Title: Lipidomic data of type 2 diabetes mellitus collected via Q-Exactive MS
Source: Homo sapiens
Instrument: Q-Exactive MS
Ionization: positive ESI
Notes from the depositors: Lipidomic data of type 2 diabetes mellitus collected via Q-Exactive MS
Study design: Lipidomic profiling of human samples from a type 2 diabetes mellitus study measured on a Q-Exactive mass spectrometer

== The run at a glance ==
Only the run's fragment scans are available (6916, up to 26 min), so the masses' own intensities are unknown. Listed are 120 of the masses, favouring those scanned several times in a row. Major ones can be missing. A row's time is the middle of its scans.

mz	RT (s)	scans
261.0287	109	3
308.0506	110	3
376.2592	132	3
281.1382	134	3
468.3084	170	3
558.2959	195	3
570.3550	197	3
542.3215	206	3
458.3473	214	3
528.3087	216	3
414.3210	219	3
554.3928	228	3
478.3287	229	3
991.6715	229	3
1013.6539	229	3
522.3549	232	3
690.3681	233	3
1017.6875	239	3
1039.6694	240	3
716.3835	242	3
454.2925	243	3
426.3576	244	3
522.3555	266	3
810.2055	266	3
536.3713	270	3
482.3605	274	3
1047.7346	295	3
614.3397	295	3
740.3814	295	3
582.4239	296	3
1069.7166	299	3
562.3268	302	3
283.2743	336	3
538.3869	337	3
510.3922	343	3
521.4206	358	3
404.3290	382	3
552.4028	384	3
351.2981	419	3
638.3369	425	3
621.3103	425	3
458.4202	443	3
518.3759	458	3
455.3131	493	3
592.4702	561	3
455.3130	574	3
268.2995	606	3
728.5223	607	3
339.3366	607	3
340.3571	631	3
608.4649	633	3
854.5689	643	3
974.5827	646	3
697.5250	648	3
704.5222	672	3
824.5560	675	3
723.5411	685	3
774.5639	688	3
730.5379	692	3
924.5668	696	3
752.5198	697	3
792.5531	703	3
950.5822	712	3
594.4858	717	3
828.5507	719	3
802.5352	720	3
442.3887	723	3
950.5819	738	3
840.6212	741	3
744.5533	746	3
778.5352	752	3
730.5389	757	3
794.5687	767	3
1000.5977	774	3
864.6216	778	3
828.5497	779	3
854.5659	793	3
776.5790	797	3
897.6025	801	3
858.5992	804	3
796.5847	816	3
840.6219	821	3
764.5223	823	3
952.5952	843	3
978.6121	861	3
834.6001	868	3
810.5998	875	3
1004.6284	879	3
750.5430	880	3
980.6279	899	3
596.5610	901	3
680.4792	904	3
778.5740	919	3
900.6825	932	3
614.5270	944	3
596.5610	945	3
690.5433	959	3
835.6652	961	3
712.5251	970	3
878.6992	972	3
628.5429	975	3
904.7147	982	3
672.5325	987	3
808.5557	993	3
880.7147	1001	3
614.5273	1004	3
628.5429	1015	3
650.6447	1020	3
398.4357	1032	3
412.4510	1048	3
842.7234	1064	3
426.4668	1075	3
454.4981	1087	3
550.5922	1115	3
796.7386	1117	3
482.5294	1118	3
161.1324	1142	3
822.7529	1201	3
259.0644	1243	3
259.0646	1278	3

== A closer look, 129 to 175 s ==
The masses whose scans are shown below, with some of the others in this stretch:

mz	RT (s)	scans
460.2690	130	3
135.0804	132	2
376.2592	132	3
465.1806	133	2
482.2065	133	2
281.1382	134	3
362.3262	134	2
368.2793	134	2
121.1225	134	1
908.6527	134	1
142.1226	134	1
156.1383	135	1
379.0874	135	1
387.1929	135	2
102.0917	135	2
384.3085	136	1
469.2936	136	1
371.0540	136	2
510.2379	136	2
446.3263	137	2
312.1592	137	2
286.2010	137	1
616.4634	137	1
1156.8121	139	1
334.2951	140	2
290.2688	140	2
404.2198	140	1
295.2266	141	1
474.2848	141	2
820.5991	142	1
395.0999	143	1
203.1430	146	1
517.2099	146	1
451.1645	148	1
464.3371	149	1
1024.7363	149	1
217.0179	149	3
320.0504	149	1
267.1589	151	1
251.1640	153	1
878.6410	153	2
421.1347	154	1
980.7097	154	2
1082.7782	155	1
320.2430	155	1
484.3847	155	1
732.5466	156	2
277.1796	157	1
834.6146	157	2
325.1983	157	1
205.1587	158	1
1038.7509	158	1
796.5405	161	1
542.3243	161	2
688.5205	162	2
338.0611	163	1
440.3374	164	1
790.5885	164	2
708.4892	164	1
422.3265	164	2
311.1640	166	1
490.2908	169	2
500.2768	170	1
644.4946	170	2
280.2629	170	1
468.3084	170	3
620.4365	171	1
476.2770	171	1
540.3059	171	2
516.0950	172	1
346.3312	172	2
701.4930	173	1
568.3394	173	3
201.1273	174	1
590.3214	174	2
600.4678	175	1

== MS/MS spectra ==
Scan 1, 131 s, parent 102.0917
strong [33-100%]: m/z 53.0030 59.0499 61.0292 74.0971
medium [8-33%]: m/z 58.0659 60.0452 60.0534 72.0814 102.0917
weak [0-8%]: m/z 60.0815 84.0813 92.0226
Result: Tentative composition C5H12NO+. Confidence 0.90.
Assigned peaks:
- 102.0917 = C5H12NO+ precursor
- 84.0813 = C5H10N+ loss of H2O
- 74.0971 = C4H12N+ loss of CO
- 72.0814 = C4H10N+ loss of CH2O
- 60.0815 = C3H10N+ loss of C2H2O
- 60.0452 = C2H6NO+ loss of C3H6
- 59.0499 = C3H7O+ loss of C2H5N
- 58.0659 = C3H8N+ loss of C2H4O

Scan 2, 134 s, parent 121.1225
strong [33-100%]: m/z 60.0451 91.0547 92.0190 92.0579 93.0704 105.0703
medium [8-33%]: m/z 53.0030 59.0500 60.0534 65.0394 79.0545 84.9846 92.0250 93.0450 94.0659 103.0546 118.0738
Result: No formula scored well. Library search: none.

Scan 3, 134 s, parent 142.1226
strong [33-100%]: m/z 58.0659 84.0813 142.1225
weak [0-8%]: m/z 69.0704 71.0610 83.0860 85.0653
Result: C8H16NO+; most likely C8H15NO as [M+H]+. No structure assigned. Confidence 0.72.
Assigned peaks:
- 142.1225 = C8H16NO+ precursor
- 85.0653 = C5H9O+ loss of C3H7N
- 84.0813 = C5H10N+ loss of C3H6O
- 83.0860 = C6H11+ loss of C2H5NO
- 69.0704 = C5H9+ loss of C3H7NO
- 58.0659 = C3H8N+ loss of C5H8O

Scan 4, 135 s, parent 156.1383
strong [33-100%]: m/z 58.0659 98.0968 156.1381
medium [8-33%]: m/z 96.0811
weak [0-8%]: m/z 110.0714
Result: [M+H]+ of C9H17NO; best candidate, uncertain: Triacetonamine, CC1(C)CC(=O)CC(C)(C)N1. Confidence 0.66.
Assigned peaks:
- 156.1381 = C9H18NO+ precursor
- 98.0968 = C6H12N+ loss of C3H6O
- 96.0811 = C6H10N+ loss of C3H8O
- 58.0659 = C3H8N+ loss of C6H10O
Candidates for C9H17NO [M+H]+, with the chance of each:
- Triacetonamine, CC1(C)CC(=O)CC(C)(C)N1 (0.66)
- not listed (0.34)

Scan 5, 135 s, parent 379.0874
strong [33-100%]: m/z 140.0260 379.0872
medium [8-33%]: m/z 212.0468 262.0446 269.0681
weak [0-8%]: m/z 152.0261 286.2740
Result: C18H20ClN2O3S+; most likely C18H19ClN2O3S as [M+H]+. No structure assigned. Confidence 0.95.
Assigned peaks:
- 379.0872 = C18H20ClN2O3S+ precursor
- 262.0446 = C17H10OS+•
- 152.0261 = C8H7ClN+
- 140.0260 = C7H7ClN+
Candidates for C18H19ClN2O3S [M+H]+, with the chance of each:
- CC(NC(=O)C(c1ccccc1Cl)N1CCc2sccc2C1)C(=O)O (in silico) (0.10)
- O=C(O)CCNC(=O)C(c1ccccc1Cl)N1CCc2sccc2C1 (in silico) (0.04)
- not listed (0.86)

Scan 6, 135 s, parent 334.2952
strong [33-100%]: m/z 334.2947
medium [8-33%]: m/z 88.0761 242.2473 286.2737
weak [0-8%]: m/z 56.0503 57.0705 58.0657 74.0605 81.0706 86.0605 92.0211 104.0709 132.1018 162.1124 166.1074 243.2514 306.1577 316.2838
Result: C18H40NO4+; most likely C18H39NO4 as [M+H]+. No structure assigned.

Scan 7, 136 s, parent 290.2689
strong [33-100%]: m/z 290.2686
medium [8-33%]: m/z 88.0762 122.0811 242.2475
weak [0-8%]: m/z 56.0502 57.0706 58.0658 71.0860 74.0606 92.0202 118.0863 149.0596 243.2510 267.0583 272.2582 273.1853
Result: C16H36NO3+; most likely C16H35NO3 as [M+H]+. No structure assigned. Confidence 0.88. Likely class: Organonitrogen compounds.
Assigned peaks:
- 290.2686 = C16H36NO3+ precursor
- 272.2582 = C16H34NO2+ loss of H2O
- 122.0811 = C4H12NO3+ loss of C12H24
- 118.0863 = C5H12NO2+ loss of C11H24O
- 88.0762 = C4H10NO+
- 74.0606 = C3H8NO+
- 71.0860 = C5H11+
- 58.0658 = C3H8N+
- 57.0706 = C4H9+
- 56.0502 = C3H6N+
Candidates for C16H35NO3 [M+H]+, with the chance of each:
- N,N-bis(2-hydroxyethyl)dodecan-1-amine oxide, CCCCCCCCCCCC[N+]([O-])(CCO)CCO (0.49)
- not listed (0.51)

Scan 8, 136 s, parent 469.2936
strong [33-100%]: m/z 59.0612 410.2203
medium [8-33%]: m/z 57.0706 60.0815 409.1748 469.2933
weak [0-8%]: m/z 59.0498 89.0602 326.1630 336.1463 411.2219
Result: Fragments with one fitting formula: 89.0602 C4H9O2+, 59.0498 C3H7O+. No formula scored well. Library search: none.

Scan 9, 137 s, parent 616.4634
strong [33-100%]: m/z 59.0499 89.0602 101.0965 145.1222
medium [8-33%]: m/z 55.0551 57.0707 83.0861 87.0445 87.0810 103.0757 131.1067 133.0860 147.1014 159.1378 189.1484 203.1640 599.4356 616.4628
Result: [M+NH4]+ of C30H62O11; a weak lead is CCCCCCCCCCOCCOCCOCCOCCOCCOCCOCCOCCOCCOCCO or something close to it. Confidence 0.51.
Assigned peaks:
- 616.4628 = C30H66NO11+ precursor
- 203.1640 = C11H23O3+
- 189.1484 = C10H21O3+
- 159.1378 = C9H19O2+
- 147.1014 = C7H15O3+
- 145.1222 = C8H17O2+
- 133.0860 = C6H13O3+
- 131.1067 = C7H15O2+
- 103.0757 = C5H11O2+
- 101.0965 = C6H13O+
- 89.0602 = C4H9O2+
- 87.0810 = C5H11O+
- 87.0445 = C4H7O2+
- 83.0861 = C6H11+
- 59.0499 = C3H7O+
- 57.0707 = C4H9+
- 55.0551 = C4H7+

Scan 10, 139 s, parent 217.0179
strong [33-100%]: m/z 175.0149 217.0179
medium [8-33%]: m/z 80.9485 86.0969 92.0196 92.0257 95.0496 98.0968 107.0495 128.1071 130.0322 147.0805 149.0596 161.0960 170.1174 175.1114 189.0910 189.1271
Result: Fragments with one fitting formula: 107.0495 C7H7O+, 95.0496 C6H7O+. No formula scored well. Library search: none.

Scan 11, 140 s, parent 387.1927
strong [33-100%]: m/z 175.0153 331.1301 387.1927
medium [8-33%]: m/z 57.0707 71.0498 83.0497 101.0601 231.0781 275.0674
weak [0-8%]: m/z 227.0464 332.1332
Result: Tentative composition C21H27N2O5+. Confidence 0.75.
Assigned peaks:
- 387.1927 = C21H27N2O5+ precursor
- 331.1301 = C17H19N2O5+ loss of C4H8
- 275.0674 = C13H11N2O5+ loss of C8H16
- 231.0781 = C12H11N2O3+ loss of C9H16O2
- 227.0464 = C12H7N2O3+ loss of C9H20O2
- 101.0601 = C5H9O2+
- 83.0497 = C5H7O+
- 71.0498 = C4H7O+
- 57.0707 = C4H9+

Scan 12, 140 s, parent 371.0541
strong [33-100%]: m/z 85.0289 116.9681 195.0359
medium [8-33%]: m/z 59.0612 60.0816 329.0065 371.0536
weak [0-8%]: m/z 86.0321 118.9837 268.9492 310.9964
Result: Likely metal adduct ion. Confidence 0.78.

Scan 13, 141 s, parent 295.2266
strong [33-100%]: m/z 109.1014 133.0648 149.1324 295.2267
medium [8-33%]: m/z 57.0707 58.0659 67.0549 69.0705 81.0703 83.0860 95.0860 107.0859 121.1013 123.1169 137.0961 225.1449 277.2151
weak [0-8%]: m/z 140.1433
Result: The ion is C18H31O3+. Confidence 1.00.
Assigned peaks:
- 295.2267 = C18H31O3+ precursor
- 149.1324 = C11H17+ loss of C7H14O3
- 137.0961 = C9H13O+ loss of C9H18O2
- 133.0648 = C9H9O+
- 123.1169 = C9H15+ loss of C9H16O3
- 121.1013 = C9H13+ loss of C9H18O3
- 109.1014 = C8H13+ loss of C10H18O3
- 107.0859 = C8H11+ loss of C10H20O3
- 95.0860 = C7H11+
- 83.0860 = C6H11+
- 81.0703 = C6H9+
- 69.0705 = C5H9+
- 67.0549 = C5H7+
- 57.0707 = C4H9+

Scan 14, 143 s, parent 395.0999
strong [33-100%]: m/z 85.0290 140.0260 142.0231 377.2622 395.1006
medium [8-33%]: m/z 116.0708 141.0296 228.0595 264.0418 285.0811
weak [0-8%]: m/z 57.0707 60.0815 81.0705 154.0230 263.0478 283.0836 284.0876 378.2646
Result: Fragments with one fitting formula: 116.0708 C5H10NO2+, 85.0290 C4H5O2+. Often a marker: 85.0290 (the acylcarnitine marker); isomers are possible. No formula scored well. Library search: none.

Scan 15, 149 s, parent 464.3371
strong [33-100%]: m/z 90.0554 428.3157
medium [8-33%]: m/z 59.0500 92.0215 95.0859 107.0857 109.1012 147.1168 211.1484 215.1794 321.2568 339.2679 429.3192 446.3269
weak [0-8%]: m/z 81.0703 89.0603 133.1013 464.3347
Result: Ala-DCA, C27H45NO5, [M+H]+, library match (level 2). SMILES CC(NC(=O)CCC(C)C1CCC2C3CCC4CC(O)CCC4(C)C3CC(O)C12C)C(=O)O Ambiguous: Ala-HDCA (CC(NC(=O)CCC(C)C1CCC2C3CC(O)C4CC(O)CCC4(C)C3CCC12C)C(=O)O) fits too.
Assigned peaks:
- 464.3347 = C27H46NO5+ precursor
- 446.3269 = C27H44NO4+ loss of H2O
- 215.1794 = C16H23+
- 211.1484 = C16H19+
- 147.1168 = C11H15+
- 133.1013 = C10H13+
- 109.1012 = C8H13+
- 107.0857 = C8H11+
- 95.0859 = C7H11+
- 90.0554 = C3H8NO2+
- 81.0703 = C6H9+

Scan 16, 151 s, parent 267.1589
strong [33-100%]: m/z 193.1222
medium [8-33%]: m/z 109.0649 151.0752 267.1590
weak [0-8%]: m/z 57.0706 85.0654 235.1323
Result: C15H23O4+; most likely C15H22O4 as [M+H]+. No structure assigned. Confidence 0.94.
Assigned peaks:
- 267.1590 = C15H23O4+ precursor
- 193.1222 = C12H17O2+ loss of C3H6O2
- 151.0752 = C9H11O2+ loss of C6H12O2
- 109.0649 = C7H9O+ loss of C8H14O3
- 85.0654 = C5H9O+ loss of C10H14O3
- 57.0706 = C4H9+

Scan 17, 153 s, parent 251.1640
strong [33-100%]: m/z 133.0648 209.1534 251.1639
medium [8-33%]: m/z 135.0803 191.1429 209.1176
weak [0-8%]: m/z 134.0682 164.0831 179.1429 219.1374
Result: C15H23O3+; most likely C15H22O3 as [M+H]+. No structure assigned. Confidence 0.92.
Assigned peaks:
- 251.1639 = C15H23O3+ precursor
- 209.1534 = C13H21O2+ loss of C2H2O
- 209.1176 = C12H17O3+ loss of C3H6
- 191.1429 = C13H19O+ loss of C2H4O2
- 179.1429 = C12H19O+ loss of C3H4O2
- 135.0803 = C9H11O+ loss of C6H12O2
- 133.0648 = C9H9O+ loss of C6H14O2

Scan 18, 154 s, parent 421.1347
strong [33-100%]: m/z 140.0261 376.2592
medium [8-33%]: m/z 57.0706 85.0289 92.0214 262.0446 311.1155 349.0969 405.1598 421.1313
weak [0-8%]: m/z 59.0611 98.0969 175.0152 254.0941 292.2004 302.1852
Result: Fragments with one fitting formula: 98.0969 C6H12N+, 85.0289 C4H5O2+. No formula scored well. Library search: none.

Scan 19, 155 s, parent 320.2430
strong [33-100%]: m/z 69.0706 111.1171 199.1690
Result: C16H34NO5+; most likely C16H30O5 as [M+NH4]+. No structure assigned. Confidence 0.93.
Assigned peaks:
- 199.1690 = C12H23O2+ loss of C4H11NO3
- 111.1171 = C8H15+
- 69.0706 = C5H9+

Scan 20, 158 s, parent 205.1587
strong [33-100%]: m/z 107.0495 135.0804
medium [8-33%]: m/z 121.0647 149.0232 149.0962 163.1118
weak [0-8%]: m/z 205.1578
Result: The ion is C14H21O+. Confidence 1.00.
Assigned peaks:
- 205.1578 = C14H21O+ precursor
- 163.1118 = C11H15O+ loss of C3H6
- 149.0962 = C10H13O+ loss of C4H8
- 135.0804 = C9H11O+ loss of C5H10
- 121.0647 = C8H9O+ loss of C6H12
- 107.0495 = C7H7O+ loss of C7H14

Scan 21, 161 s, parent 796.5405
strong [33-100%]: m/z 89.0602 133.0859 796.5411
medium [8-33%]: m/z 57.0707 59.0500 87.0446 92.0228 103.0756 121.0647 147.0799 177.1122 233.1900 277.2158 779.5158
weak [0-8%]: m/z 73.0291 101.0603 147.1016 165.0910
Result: C40H78NO14+; most likely C40H74O14 as [M+NH4]+. No structure assigned. Confidence 0.95.
Assigned peaks:
- 796.5411 = C40H78NO14+ precursor
- 779.5158 = C40H75O14+ loss of NH3
- 233.1900 = C16H25O+
- 177.1122 = C8H17O4+
- 165.0910 = C10H13O2+
- 147.1016 = C7H15O3+
- 147.0799 = C10H11O+
- 133.0859 = C6H13O3+
- 121.0647 = C8H9O+
- 103.0756 = C5H11O2+
- 101.0603 = C5H9O2+
- 89.0602 = C4H9O2+
- 87.0446 = C4H7O2+
- 73.0291 = C3H5O2+
- 59.0500 = C3H7O+
- 57.0707 = C4H9+
Candidates for C40H74O14 [M+NH4]+, with the chance of each:
- Triton X-100.13, CC(C)(C)CC(C)(C)c1ccc(OCCOCCOCCOCCOCCOCCOCCOCCOCCOCCOCCOCCOCCO)cc1 (0.48)
- CCCCCCCCc1ccc(OCCOCCOCCOCCOCCOCCOCCOCCOCCOCCOCCOCCOCCO)cc1 (0.15)
- not listed (0.37)

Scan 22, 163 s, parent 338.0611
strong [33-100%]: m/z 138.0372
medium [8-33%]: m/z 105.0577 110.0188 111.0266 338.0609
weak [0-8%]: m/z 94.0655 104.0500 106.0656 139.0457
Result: Tentative composition C16H17ClNO3S+. Confidence 0.53.
Assigned peaks:
- 338.0609 = C16H17ClNO3S+ precursor
- 138.0372 = C7H8NS+
- 111.0266 = C6H7S+
- 106.0656 = C7H8N+
- 105.0577 = C7H7N+•
- 104.0500 = C7H6N+
- 94.0655 = C6H8N+

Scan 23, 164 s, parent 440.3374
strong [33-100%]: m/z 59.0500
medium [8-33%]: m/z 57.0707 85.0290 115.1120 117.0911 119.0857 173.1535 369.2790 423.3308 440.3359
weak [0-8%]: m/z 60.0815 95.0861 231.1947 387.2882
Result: The ion is C25H46NO5+. Confidence 0.91.
Assigned peaks:
- 440.3359 = C25H46NO5+ precursor
- 369.2790 = C25H37O2+
- 173.1535 = C10H21O2+
- 119.0857 = C9H11+
- 117.0911 = C6H13O2+
- 115.1120 = C7H15O+
- 95.0861 = C7H11+
- 85.0290 = C4H5O2+
- 60.0815 = C3H10N+
- 59.0500 = C3H7O+
- 57.0707 = C4H9+

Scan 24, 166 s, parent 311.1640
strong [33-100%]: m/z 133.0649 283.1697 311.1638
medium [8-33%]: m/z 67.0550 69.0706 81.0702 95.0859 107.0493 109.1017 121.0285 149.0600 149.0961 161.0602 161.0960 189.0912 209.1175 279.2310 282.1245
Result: The ion is C20H23O3+. Confidence 0.98.
Assigned peaks:
- 311.1638 = C20H23O3+ precursor
- 283.1697 = C19H23O2+ loss of CO
- 209.1175 = C12H17O3+ loss of C8H6
- 189.0912 = C12H13O2+ loss of C8H10O
- 161.0960 = C11H13O+ loss of C9H10O2
- 161.0602 = C10H9O2+ loss of C10H14O
- 149.0961 = C10H13O+ loss of C10H10O2
- 149.0600 = C9H9O2+ loss of C11H14O
- 133.0649 = C9H9O+ loss of C11H14O2
- 121.0285 = C7H5O2+ loss of C13H18O
- 109.1017 = C8H13+
- 107.0493 = C7H7O+
- 95.0859 = C7H11+
- 81.0702 = C6H9+
- 69.0706 = C5H9+
- 67.0550 = C5H7+

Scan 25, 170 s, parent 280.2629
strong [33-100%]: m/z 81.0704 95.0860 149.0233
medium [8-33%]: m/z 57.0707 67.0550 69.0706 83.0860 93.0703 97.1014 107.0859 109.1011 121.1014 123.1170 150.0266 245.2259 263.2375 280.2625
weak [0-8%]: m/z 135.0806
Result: The ion is C18H34NO+. Confidence 0.96.
Assigned peaks:
- 280.2625 = C18H34NO+ precursor
- 263.2375 = C18H31O+ loss of NH3
- 135.0806 = C9H11O+
- 123.1170 = C9H15+ loss of C9H19NO
- 121.1014 = C9H13+ loss of C9H21NO
- 109.1011 = C8H13+ loss of C10H21NO
- 107.0859 = C8H11+ loss of C10H23NO
- 97.1014 = C7H13+ loss of C11H21NO
- 95.0860 = C7H11+ loss of C11H23NO
- 93.0703 = C7H9+ loss of C11H25NO
- 83.0860 = C6H11+ loss of C12H23NO
- 81.0704 = C6H9+ loss of C12H25NO
- 69.0706 = C5H9+
- 67.0550 = C5H7+
- 57.0707 = C4H9+

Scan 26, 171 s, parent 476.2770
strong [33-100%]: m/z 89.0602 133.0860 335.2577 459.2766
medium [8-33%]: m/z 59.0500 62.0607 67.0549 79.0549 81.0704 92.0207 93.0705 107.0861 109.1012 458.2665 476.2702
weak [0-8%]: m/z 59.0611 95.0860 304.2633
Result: LPE 18:3, C23H42NO7P, [M+H]+; lysophosphatidylethanolamine by its class-specific fragments.
Assigned peaks:
- 459.2766 = C23H42NO6P+•
- 133.0860 = C6H13O3+
- 109.1012 = C8H13+
- 107.0861 = C8H11+
- 95.0860 = C7H11+
- 93.0705 = C7H9+
- 89.0602 = C4H9O2+
- 81.0704 = C6H9+
- 79.0549 = C6H7+
- 67.0549 = C5H7+
- 62.0607 = C2H8NO+
- 59.0500 = C3H7O+

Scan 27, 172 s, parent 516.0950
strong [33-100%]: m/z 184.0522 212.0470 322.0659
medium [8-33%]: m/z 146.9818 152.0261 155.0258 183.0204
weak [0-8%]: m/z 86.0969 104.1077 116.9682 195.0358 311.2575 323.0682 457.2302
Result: Fragments with one fitting formula: 104.1077 C5H14NO+, 86.0969 C5H12N+. No formula scored well. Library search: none.

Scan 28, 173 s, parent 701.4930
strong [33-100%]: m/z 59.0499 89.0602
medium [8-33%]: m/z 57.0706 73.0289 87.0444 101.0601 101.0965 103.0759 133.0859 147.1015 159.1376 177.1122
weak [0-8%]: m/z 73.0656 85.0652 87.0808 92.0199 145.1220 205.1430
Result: Fragments with one fitting formula: 133.0859 C6H13O3+, 103.0759 C5H11O2+, 101.0965 C6H13O+, 101.0601 C5H9O2+, 89.0602 C4H9O2+, 87.0444 C4H7O2+, 73.0289 C3H5O2+. Often a marker: 133.0859 (polyethylene glycol unit), 89.0602 (polyethylene glycol unit); isomers are possible. No formula scored well. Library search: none.

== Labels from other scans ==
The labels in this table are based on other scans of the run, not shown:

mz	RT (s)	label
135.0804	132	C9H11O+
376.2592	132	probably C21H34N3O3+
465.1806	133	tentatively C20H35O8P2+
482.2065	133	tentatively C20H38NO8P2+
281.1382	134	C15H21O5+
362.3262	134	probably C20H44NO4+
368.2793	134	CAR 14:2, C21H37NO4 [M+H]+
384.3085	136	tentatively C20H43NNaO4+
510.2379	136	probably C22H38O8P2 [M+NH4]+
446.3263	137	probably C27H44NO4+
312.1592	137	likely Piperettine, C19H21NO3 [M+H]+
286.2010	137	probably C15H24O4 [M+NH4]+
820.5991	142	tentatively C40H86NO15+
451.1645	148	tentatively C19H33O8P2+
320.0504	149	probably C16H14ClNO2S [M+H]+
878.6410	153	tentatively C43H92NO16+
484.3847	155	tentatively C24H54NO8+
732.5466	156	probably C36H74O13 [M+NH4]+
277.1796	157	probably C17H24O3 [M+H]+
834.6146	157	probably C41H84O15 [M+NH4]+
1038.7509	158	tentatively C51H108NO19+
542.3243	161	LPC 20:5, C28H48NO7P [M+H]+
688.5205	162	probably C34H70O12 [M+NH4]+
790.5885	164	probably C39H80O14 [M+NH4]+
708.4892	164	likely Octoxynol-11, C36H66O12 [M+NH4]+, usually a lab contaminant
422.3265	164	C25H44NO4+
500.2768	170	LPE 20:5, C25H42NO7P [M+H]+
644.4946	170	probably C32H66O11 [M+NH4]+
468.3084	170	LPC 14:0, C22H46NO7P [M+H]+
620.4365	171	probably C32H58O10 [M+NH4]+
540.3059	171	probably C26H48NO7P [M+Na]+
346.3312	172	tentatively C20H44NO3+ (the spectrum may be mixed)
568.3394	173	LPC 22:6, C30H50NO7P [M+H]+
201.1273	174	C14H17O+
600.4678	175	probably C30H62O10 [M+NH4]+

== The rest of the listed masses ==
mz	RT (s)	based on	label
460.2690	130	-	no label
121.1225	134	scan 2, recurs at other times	no label (perhaps background, or a peak's tail)
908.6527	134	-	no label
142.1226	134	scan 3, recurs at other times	probably C8H15NO [M+H]+ (perhaps background, or a peak's tail)
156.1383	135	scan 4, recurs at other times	tentatively Triacetonamine, C9H17NO [M+H]+, usually a lab contaminant (perhaps background, or a peak's tail)
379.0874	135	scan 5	probably C18H19ClN2O3S [M+H]+
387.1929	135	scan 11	tentatively C21H27N2O5+
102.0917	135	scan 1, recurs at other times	tentatively C5H12NO+ (perhaps background, or a peak's tail)
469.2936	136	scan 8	no label
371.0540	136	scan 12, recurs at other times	probably a metal adduct ion (perhaps background, or a peak's tail)
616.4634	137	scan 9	tentatively CCCCCCCCCCOCCOCCOCCOCCOCCOCCOCCOCCOCCOCCO or an isomer, C30H62O11 [M+NH4]+, usually a lab contaminant
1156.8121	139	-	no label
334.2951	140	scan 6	probably C18H39NO4 [M+H]+
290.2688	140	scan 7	probably C16H35NO3 [M+H]+
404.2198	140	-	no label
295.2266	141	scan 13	C18H31O3+
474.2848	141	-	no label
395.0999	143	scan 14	no label
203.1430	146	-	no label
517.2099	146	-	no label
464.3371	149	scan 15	putatively Ala-DCA or an isomer, C27H45NO5 [M+H]+
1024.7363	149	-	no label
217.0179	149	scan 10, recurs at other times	no label (perhaps background, or a peak's tail)
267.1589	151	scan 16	probably C15H22O4 [M+H]+
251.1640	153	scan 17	probably C15H22O3 [M+H]+
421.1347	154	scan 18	no label
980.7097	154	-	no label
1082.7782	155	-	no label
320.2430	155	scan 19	probably C16H30O5 [M+NH4]+
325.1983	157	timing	probably [M+Na]+ of the molecule that gives 320.2430 (C16H30O5)
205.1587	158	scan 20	C14H21O+
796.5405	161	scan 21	probably C40H74O14 [M+NH4]+
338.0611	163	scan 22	tentatively C16H17ClNO3S+
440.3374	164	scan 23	C25H46NO5+
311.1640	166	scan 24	C20H23O3+
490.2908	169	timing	probably [M+Na]+ of the molecule that gives 468.3084 (LPC 14:0)
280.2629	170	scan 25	C18H34NO+
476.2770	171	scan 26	LPE 18:3, C23H42NO7P [M+H]+
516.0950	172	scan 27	no label
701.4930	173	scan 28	no label
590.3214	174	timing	probably [M+Na]+ of the molecule that gives 568.3394 (LPC 22:6)

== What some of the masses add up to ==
- At 155 s, 2 masses probably come from one molecule, C16H30O5: 320.2430 [M+NH4]+ and 325.1983 [M+Na]+.
- At 170 s, 2 masses probably come from one molecule, LPC 14:0 (C22H46NO7P): 468.3084 [M+H]+ and 490.2908 [M+Na]+.
- At 173 s, 2 masses probably come from one molecule, LPC 22:6 (C30H50NO7P): 568.3394 [M+H]+ and 590.3214 [M+Na]+.